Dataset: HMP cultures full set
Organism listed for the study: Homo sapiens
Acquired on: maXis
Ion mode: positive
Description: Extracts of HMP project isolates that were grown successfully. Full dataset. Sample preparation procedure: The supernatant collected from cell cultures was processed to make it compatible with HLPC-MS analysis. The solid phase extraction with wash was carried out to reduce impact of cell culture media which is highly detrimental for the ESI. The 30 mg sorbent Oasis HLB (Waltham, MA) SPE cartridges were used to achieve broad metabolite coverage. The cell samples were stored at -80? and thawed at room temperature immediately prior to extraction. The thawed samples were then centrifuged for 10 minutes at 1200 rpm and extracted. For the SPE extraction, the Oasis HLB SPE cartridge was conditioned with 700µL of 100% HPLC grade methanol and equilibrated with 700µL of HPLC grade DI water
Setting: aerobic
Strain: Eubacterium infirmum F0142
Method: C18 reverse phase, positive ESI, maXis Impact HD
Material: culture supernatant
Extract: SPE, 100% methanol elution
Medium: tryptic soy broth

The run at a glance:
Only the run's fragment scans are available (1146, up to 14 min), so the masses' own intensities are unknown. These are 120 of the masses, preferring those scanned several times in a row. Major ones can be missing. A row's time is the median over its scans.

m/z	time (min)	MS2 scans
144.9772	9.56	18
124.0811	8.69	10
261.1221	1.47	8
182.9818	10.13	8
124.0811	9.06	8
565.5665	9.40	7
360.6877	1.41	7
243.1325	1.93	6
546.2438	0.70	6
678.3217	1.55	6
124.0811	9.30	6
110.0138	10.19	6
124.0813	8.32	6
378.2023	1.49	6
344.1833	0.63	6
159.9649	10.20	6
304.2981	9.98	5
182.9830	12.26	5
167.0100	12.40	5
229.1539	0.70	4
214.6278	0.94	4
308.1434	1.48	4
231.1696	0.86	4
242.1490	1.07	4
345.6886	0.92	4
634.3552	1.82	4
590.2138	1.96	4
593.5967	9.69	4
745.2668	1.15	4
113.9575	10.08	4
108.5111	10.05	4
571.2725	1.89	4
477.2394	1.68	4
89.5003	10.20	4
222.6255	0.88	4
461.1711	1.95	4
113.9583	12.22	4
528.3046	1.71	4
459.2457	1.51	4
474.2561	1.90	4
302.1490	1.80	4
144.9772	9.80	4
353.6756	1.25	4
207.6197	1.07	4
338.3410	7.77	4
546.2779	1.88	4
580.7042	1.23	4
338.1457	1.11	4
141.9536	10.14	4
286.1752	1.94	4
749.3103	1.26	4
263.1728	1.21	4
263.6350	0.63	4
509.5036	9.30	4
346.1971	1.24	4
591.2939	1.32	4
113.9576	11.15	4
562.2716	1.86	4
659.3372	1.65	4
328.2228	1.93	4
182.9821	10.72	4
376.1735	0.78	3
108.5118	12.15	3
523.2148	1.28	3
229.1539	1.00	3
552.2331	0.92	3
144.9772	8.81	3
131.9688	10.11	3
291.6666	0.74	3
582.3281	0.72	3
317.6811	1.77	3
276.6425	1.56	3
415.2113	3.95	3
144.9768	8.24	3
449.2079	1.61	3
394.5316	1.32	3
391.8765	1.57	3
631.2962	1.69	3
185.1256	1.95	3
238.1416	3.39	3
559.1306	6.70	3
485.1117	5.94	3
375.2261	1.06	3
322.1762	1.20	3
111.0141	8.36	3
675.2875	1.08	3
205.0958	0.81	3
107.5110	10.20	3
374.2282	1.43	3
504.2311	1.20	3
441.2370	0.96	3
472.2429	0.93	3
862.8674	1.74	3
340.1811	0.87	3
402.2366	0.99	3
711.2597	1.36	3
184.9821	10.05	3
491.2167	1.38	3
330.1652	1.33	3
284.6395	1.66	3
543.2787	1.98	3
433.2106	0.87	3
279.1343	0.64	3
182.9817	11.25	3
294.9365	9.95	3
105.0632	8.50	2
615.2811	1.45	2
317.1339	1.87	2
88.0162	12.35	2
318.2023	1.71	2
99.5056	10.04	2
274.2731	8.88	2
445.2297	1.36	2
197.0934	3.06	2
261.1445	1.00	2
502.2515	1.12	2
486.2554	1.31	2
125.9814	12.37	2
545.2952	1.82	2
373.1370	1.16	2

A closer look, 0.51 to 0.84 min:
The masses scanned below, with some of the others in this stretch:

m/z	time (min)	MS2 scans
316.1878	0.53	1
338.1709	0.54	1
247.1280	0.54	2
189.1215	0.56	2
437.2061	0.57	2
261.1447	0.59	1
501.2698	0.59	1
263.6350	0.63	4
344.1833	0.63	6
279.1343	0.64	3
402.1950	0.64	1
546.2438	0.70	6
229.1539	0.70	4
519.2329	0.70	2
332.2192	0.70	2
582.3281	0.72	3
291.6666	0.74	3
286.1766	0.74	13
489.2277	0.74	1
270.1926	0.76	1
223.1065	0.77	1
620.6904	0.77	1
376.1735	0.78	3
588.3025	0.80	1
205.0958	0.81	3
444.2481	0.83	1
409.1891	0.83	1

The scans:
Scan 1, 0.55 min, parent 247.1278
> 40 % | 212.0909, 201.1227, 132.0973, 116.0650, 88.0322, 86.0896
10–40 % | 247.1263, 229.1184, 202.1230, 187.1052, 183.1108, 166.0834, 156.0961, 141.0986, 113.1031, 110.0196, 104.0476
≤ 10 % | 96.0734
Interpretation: Tentative composition C10H19N2O5+.

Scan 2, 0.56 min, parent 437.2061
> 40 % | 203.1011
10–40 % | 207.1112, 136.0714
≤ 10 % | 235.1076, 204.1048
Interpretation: Likely formula C20H28N4O7 ([M+H]+, ion C20H29N4O7+). Confidence 0.95. Likely class: Polypeptides.
Ranked candidates for C20H28N4O7 [M+H]+:
CC(N)C(=O)NC(Cc1ccc(O)cc1)C(=O)N1CCCC1C(=O)NC(CO)C(=O)O (in silico), p=0.21
other, p=0.79
Fragment ions:
m/z 235.1076 C12H15N2O3+
m/z 207.1112 C11H15N2O2+
m/z 203.1011 C8H15N2O4+
m/z 136.0714 C3H10N3O3+

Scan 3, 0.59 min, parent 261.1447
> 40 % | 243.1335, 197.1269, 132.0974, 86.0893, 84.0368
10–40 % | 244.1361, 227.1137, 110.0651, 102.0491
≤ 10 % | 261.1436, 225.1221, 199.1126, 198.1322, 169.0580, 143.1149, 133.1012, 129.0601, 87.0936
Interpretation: [M+H]+ of C11H20N2O5; a weak lead is gamma-Glutamylleucine, CC(C)CC(NC(=O)CCC(N)C(=O)O)C(=O)O or something close to it. Much of the strong signal is not assigned to this ion.

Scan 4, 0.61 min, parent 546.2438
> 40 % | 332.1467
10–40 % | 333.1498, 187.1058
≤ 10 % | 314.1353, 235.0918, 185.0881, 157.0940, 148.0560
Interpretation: Likely formula C22H35N5O11 ([M+H]+, ion C22H36N5O11+). Confidence 0.97.
Ranked candidates for C22H35N5O11 [M+H]+:
CC(C)C(NC(=O)C(N)CC(=O)O)C(=O)N1CCCC1C(=O)NC(CO)C(=O)NC(CCC(=O)O)C(=O)O (in silico), p=0.22
other, p=0.78
Fragment ions:
m/z 235.0918 C8H15N2O6+

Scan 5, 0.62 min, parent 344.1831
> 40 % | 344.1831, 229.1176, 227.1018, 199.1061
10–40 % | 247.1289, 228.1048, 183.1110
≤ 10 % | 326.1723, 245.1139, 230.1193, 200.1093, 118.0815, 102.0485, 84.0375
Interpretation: Tentative composition C15H26N3O6+. A better scan would help confirm this. Confidence 0.64.
Ranked candidates for C15H25N3O6 [M+H]+:
Val-Glu-Pro, CC(C)C(N)C(=O)NC(CCC(=O)O)C(=O)N1CCCC1C(=O)O, p=0.34
Glu-Val-Pro, CC(C)C(NC(=O)C(N)CCC(=O)O)C(=O)N1CCCC1C(=O)O, p=0.04
other, p=0.62
Fragment ions:
m/z 344.1831 precursor
m/z 326.1723 C15H24N3O5+
m/z 247.1289 C10H19N2O5+
m/z 229.1176 C10H17N2O4+
m/z 227.1018 C10H15N2O4+
m/z 199.1061 C9H15N2O3+
m/z 183.1110 C9H15N2O2+

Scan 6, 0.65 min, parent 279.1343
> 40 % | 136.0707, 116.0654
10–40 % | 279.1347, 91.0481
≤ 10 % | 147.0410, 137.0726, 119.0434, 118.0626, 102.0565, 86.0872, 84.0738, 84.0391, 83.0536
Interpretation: Tentative composition C14H19N2O4+. A better scan would help confirm this. Much of the strong signal is not assigned to this ion.

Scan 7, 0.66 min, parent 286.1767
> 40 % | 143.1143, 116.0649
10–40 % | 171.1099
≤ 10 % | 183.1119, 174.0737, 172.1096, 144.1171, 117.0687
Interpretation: Likely formula C13H23N3O4 ([M+H]+, ion C13H24N3O4+). Much of the strong signal is not assigned to this ion.

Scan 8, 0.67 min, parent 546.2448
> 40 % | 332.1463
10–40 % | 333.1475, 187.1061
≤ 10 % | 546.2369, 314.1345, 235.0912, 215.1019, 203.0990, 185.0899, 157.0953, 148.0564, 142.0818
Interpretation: Likely formula C22H35N5O11 ([M+H]+, ion C22H36N5O11+). Confidence 0.81. Likely class: Polypeptides. A better scan would help confirm this.
Ranked candidates for C22H35N5O11 [M+H]+:
CC(C)C(NC(=O)C(N)CC(=O)O)C(=O)N1CCCC1C(=O)NC(CO)C(=O)NC(CCC(=O)O)C(=O)O (in silico), p=0.17
other, p=0.83
Fragment ions:
m/z 546.2369 precursor
m/z 314.1345 C13H20N3O6+
m/z 235.0912 C8H15N2O6+

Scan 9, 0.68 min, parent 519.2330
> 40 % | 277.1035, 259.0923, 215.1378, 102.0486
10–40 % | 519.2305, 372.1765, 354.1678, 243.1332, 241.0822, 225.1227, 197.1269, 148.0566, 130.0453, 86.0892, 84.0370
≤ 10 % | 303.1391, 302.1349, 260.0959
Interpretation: Tentative composition C21H35N4O11+. A better scan would help confirm this. Confidence 0.61.
Fragment ions:
m/z 519.2305 precursor
m/z 372.1765 C16H26N3O7+
m/z 303.1391 C9H23N2O9+
m/z 302.1349 C12H20N3O6+
m/z 277.1035 C10H17N2O7+
m/z 259.0923 C10H15N2O6+
m/z 243.1332 C11H19N2O4+
m/z 241.0822 C10H13N2O5+
m/z 225.1227 C11H17N2O3+
m/z 215.1378 C10H19N2O3+
m/z 197.1269 C10H17N2O2+

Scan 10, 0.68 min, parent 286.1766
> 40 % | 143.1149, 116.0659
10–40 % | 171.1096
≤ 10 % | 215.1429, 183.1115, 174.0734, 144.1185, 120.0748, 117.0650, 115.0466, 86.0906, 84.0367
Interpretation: Ion formula C13H24N3O4+; adduct and structure open. A better scan would help confirm this. Much of the strong signal is not assigned to this ion.

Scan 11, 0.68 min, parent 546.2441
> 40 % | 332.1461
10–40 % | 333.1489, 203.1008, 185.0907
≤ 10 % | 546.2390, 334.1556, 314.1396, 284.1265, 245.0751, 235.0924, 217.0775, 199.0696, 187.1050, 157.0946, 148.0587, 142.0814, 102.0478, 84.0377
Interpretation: Tentative composition C22H36N5O11+. A better scan would help confirm this. Confidence 0.67.
Fragment ions:
m/z 546.2390 precursor
m/z 284.1265 C17H18NO3+
m/z 235.0924 C8H15N2O6+
m/z 185.0907 C8H13N2O3+

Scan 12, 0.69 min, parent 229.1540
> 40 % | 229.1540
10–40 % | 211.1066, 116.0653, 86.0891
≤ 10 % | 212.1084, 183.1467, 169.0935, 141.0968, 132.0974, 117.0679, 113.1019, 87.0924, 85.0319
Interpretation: Tentative composition C11H21N2O3+. A better scan would help confirm this.

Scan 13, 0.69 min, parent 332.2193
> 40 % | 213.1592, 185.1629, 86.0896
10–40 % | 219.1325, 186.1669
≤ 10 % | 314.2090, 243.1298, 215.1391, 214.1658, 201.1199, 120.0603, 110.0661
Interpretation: Likely formula C15H29N3O5 ([M+H]+, ion C15H30N3O5+). Confidence 0.86.
Ranked candidates for C15H29N3O5 [M+H]+:
Leu-Val-Thr, CC(C)CC(N)C(=O)NC(C(=O)NC(C(=O)O)C(C)O)C(C)C, p=0.15
Ile-Val-Thr, CCC(C)C(N)C(=O)NC(C(=O)NC(C(=O)O)C(C)O)C(C)C, p=0.08
other, p=0.77
Fragment ions:
m/z 219.1325 C9H19N2O4+
m/z 213.1592 C11H21N2O2+
m/z 185.1629 C10H21N2O+

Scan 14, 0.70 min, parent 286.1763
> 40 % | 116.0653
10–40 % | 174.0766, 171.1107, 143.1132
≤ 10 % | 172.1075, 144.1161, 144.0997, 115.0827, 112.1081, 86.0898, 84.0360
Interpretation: Tentative composition C13H24N3O4+. Much of the strong signal is not assigned to this ion.

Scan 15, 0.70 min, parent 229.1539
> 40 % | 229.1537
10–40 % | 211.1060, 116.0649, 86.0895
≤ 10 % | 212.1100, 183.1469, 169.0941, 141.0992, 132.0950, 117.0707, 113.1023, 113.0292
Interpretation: Tentative composition C11H21N2O3+. A better scan would help confirm this.

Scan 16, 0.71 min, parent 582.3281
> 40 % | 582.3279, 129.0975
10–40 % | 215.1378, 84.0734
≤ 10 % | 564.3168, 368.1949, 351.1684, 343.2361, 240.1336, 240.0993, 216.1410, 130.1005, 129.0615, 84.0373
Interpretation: Likely formula C26H43N7O8 ([M+H]+, ion C26H44N7O8+).

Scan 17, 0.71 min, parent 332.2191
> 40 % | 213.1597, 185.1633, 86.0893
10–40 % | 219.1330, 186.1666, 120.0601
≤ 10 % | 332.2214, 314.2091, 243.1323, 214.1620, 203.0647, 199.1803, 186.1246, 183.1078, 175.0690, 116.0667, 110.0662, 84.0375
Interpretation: Likely formula C15H29N3O5 ([M+H]+, ion C15H30N3O5+). Confidence 0.85.
Ranked candidates for C15H29N3O5 [M+H]+:
Leu-Val-Thr, CC(C)CC(N)C(=O)NC(C(=O)NC(C(=O)O)C(C)O)C(C)C, p=0.15
Ile-Val-Thr, CCC(C)C(N)C(=O)NC(C(=O)NC(C(=O)O)C(C)O)C(C)C, p=0.08
other, p=0.77
Fragment ions:
m/z 243.1323 C11H19N2O4+
m/z 219.1330 C9H19N2O4+
m/z 213.1597 C11H21N2O2+
m/z 203.0647 C7H11N2O5+
m/z 185.1633 C10H21N2O+

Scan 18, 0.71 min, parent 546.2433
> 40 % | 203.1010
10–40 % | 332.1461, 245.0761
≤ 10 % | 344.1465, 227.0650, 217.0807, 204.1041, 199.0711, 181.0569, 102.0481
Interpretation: Tentative composition C22H36N5O11+. A better scan would help confirm this. Confidence 0.68.
Fragment ions:
m/z 245.0761 C9H13N2O6+
m/z 217.0807 C8H13N2O5+
m/z 203.1010 C8H15N2O4+
m/z 199.0711 C8H11N2O4+

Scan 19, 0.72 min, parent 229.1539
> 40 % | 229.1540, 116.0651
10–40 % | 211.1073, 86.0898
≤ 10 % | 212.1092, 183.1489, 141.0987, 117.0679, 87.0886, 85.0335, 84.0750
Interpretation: Tentative composition C11H21N2O3+. A better scan would help confirm this. Much of the strong signal is not assigned to this ion.

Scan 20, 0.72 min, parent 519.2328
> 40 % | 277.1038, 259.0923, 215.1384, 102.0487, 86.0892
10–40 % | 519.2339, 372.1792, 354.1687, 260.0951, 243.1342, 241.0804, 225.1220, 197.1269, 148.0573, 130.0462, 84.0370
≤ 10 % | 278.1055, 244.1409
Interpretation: Likely formula C21H34N4O11 ([M+H]+, ion C21H35N4O11+). A better scan would help confirm this. Confidence 0.82.
Fragment ions:
m/z 519.2339 precursor
m/z 277.1038 C10H17N2O7+
m/z 259.0923 C10H15N2O6+
m/z 243.1342 C11H19N2O4+
m/z 241.0804 C10H13N2O5+
m/z 225.1220 C11H17N2O3+
m/z 215.1384 C10H19N2O3+
m/z 197.1269 C10H17N2O2+

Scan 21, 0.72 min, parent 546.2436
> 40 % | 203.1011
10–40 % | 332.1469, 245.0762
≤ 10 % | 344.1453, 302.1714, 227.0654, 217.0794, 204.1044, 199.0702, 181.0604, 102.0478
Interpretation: Likely formula C22H35N5O11 ([M+H]+, ion C22H36N5O11+). A better scan would help confirm this. Confidence 0.79.
Ranked candidates for C22H35N5O11 [M+H]+:
CC(C)C(NC(=O)C(CC(=O)O)NC(=O)C(N)CCC(=O)O)C(=O)N1CCCC1C(=O)NC(CO)C(=O)O (in silico), p=0.07
CC(C)C(NC(=O)C(CCC(=O)O)NC(=O)C(N)CC(=O)O)C(=O)N1CCCC1C(=O)NC(CO)C(=O)O (in silico), p=0.05
other, p=0.88
Fragment ions:
m/z 344.1453 C14H22N3O7+
m/z 302.1714 C13H24N3O5+
m/z 245.0762 C9H13N2O6+
m/z 203.1011 C8H15N2O4+
m/z 199.0702 C8H11N2O4+

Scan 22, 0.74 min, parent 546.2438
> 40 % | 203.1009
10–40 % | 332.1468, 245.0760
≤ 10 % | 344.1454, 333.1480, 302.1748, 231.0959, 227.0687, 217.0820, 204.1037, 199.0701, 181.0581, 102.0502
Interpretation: Likely formula C22H35N5O11 ([M+H]+, ion C22H36N5O11+). A better scan would help confirm this. Confidence 0.80.
Ranked candidates for C22H35N5O11 [M+H]+:
CC(C)C(NC(=O)C(CC(=O)O)NC(=O)C(N)CCC(=O)O)C(=O)N1CCCC1C(=O)NC(CO)C(=O)O (in silico), p=0.07
CC(C)C(NC(=O)C(CCC(=O)O)NC(=O)C(N)CC(=O)O)C(=O)N1CCCC1C(=O)NC(CO)C(=O)O (in silico), p=0.05
other, p=0.88
Fragment ions:
m/z 344.1454 C14H22N3O7+
m/z 245.0760 C9H13N2O6+
m/z 227.0687 C14H11O3+
m/z 217.0820 C8H13N2O5+
m/z 199.0701 C8H11N2O4+

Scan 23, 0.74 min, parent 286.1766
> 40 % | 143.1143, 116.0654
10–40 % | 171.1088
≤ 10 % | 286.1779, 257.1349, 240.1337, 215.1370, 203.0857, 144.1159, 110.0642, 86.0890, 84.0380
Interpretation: Likely formula C13H23N3O4 ([M+H]+, ion C13H24N3O4+). Much of the strong signal is not assigned to this ion.

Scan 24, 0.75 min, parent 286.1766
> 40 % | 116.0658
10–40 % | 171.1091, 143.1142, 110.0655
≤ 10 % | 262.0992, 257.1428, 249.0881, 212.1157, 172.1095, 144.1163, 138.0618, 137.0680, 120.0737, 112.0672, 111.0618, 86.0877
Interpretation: Ion formula C13H24N3O4+; adduct and structure open. A better scan would help confirm this. Much of the strong signal is not assigned to this ion.

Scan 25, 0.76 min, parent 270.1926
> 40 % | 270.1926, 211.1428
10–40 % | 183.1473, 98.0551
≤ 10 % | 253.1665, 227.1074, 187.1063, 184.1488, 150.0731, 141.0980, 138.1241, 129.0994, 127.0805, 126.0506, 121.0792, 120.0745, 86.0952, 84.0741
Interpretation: Tentative composition C12H24N5O2+. Confidence 0.75.
Ranked candidates for C12H23N5O2 [M+H]+:
cyclo(L-Leu-Arg), CC(C)CC1NC(=O)C(CCCNC(=N)N)NC1=O, p=0.15
other, p=0.85
Fragment ions:
m/z 270.1926 precursor
m/z 253.1665 C12H21N4O2+
m/z 211.1428 C11H19N2O2+
m/z 86.0952 C5H12N+

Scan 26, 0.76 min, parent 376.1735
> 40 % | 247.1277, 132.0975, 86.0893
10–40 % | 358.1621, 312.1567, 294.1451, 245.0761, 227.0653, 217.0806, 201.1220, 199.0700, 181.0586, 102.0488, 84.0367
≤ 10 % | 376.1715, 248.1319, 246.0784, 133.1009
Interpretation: Likely formula C15H25N3O8 ([M+H]+, ion C15H26N3O8+). A better scan would help confirm this. Confidence 0.78.
Fragment ions:
m/z 376.1715 precursor
m/z 358.1621 C15H24N3O7+
m/z 312.1567 C14H22N3O5+
m/z 294.1451 C14H20N3O4+
m/z 247.1277 C10H19N2O5+
m/z 245.0761 C9H13N2O6+
m/z 227.0653 C9H11N2O5+
m/z 217.0806 C8H13N2O5+
m/z 201.1220 C9H17N2O3+
m/z 199.0700 C8H11N2O4+

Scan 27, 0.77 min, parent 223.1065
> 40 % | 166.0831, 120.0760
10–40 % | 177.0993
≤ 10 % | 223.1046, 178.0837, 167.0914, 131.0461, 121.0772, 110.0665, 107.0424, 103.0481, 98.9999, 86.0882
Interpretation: Ion formula C11H15N2O3+; adduct and structure open. A better scan would help confirm this. Much of the strong signal is not assigned to this ion.

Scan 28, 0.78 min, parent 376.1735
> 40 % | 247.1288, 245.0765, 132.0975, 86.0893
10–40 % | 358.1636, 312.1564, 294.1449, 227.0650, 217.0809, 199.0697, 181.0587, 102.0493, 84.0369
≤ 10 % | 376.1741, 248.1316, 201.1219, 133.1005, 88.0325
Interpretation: Likely formula C15H25N3O8 ([M+H]+, ion C15H26N3O8+). A better scan would help confirm this. Confidence 0.83.
Fragment ions:
m/z 376.1741 precursor
m/z 312.1564 C14H22N3O5+
m/z 294.1449 C14H20N3O4+
m/z 247.1288 C10H19N2O5+
m/z 245.0765 C9H13N2O6+
m/z 227.0650 C9H11N2O5+
m/z 217.0809 C8H13N2O5+
m/z 201.1219 C9H17N2O3+
m/z 199.0697 C8H11N2O4+

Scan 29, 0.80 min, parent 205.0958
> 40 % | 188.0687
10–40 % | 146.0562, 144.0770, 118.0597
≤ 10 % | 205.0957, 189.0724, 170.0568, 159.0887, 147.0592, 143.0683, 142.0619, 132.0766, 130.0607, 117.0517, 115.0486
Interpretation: Level 2: Tryptophan | C11H12N2O2 | [M+H]+ | NC(Cc1c[nH]c2ccccc12)C(=O)O The isomer O=C(O)CNCc1c[nH]c2ccccc12 fits about as well.
Fragment ions:
m/z 205.0957 precursor
m/z 188.0687 C11H10NO2+

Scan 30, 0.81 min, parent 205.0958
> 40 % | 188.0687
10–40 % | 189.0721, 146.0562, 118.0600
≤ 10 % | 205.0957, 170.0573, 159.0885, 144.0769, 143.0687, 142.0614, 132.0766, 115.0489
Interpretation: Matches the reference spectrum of Tryptophan. Formula C11H12N2O2, ion [M+H]+, structure NC(Cc1c[nH]c2ccccc12)C(=O)O. Could also be O=C(O)CNCc1c[nH]c2ccccc12. Class: Organoheterocyclic compounds > Indoles and derivatives.
Fragment ions:
m/z 205.0957 precursor
m/z 188.0687 C11H10NO2+

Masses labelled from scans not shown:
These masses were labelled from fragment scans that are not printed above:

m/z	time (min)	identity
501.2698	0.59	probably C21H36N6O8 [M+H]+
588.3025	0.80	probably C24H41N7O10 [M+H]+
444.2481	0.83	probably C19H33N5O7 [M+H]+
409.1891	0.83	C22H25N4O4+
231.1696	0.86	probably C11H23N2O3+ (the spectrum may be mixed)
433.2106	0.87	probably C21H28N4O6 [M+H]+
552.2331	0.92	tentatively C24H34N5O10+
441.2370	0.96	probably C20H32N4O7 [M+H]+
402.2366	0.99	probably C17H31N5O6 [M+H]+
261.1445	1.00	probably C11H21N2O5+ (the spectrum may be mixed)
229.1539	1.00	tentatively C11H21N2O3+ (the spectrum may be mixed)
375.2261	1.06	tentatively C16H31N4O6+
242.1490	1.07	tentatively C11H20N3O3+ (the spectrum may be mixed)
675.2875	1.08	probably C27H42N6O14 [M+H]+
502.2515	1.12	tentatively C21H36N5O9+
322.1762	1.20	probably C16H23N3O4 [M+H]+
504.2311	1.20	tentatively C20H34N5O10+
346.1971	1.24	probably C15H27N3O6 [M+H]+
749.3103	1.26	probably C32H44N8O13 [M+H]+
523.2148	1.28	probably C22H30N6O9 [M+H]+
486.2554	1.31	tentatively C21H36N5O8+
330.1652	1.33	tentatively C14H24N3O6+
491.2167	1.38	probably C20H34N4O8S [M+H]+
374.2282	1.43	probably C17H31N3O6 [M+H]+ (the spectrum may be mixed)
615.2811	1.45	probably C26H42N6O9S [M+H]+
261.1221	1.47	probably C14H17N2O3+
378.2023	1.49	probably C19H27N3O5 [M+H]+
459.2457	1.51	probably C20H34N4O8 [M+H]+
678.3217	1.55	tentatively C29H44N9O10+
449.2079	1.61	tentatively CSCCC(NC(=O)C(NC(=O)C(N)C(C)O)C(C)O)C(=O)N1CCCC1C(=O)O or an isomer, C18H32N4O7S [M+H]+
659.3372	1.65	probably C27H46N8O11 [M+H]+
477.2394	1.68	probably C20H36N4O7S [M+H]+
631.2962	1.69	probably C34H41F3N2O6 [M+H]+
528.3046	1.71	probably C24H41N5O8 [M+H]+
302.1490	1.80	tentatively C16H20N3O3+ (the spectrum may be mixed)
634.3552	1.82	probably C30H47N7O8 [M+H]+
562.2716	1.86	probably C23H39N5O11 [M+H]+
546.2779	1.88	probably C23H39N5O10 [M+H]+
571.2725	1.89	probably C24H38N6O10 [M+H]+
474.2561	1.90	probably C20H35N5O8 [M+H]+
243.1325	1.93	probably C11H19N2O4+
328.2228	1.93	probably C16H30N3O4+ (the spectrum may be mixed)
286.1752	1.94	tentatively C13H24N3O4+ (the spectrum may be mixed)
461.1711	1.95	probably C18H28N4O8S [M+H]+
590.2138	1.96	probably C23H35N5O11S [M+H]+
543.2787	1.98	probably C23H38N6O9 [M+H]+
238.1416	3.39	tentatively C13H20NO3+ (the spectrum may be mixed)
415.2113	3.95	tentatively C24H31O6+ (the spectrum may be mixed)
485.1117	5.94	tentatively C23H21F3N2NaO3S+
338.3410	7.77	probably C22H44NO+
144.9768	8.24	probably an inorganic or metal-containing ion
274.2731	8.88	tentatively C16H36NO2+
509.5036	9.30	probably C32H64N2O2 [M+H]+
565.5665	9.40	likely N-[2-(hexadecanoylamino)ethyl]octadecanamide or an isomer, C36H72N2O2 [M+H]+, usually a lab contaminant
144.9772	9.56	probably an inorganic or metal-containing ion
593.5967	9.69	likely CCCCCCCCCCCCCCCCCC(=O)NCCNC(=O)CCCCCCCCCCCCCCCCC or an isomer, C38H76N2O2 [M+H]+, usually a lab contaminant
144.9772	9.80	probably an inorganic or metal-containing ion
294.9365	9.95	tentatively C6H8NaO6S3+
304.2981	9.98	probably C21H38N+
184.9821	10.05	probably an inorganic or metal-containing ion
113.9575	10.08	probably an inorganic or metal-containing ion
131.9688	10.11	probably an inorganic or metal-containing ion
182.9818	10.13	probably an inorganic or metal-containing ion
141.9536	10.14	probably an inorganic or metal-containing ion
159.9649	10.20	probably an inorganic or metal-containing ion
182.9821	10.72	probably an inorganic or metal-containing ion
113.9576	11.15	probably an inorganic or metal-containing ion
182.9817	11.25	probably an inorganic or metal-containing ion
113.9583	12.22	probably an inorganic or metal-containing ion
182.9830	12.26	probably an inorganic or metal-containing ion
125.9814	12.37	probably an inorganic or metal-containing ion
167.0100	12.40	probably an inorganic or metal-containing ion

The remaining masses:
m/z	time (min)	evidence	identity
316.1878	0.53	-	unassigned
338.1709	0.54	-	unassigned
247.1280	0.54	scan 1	tentatively C10H19N2O5+
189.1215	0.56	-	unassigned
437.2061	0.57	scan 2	probably C20H28N4O7 [M+H]+
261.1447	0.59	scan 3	tentatively gamma-Glutamylleucine or an isomer, C11H20N2O5 [M+H]+ (the spectrum may be mixed)
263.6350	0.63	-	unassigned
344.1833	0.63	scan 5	tentatively C15H26N3O6+
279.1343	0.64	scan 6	tentatively C14H19N2O4+ (the spectrum may be mixed)
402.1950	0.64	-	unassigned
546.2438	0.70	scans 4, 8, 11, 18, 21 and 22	probably C22H35N5O11 [M+H]+
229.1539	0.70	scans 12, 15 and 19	tentatively C11H21N2O3+
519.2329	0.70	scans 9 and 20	probably C21H34N4O11 [M+H]+
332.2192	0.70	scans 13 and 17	probably C15H29N3O5 [M+H]+
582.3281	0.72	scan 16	probably C26H43N7O8 [M+H]+
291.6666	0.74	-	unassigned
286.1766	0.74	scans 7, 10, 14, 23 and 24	probably C13H23N3O4 [M+H]+ (the spectrum may be mixed)
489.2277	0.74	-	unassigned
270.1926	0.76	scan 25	tentatively C12H24N5O2+
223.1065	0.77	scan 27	probably C11H15N2O3+ (the spectrum may be mixed)
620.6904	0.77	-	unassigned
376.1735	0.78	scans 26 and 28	probably C15H25N3O8 [M+H]+
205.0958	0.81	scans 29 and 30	putatively Tryptophan or an isomer, C11H12N2O2 [M+H]+
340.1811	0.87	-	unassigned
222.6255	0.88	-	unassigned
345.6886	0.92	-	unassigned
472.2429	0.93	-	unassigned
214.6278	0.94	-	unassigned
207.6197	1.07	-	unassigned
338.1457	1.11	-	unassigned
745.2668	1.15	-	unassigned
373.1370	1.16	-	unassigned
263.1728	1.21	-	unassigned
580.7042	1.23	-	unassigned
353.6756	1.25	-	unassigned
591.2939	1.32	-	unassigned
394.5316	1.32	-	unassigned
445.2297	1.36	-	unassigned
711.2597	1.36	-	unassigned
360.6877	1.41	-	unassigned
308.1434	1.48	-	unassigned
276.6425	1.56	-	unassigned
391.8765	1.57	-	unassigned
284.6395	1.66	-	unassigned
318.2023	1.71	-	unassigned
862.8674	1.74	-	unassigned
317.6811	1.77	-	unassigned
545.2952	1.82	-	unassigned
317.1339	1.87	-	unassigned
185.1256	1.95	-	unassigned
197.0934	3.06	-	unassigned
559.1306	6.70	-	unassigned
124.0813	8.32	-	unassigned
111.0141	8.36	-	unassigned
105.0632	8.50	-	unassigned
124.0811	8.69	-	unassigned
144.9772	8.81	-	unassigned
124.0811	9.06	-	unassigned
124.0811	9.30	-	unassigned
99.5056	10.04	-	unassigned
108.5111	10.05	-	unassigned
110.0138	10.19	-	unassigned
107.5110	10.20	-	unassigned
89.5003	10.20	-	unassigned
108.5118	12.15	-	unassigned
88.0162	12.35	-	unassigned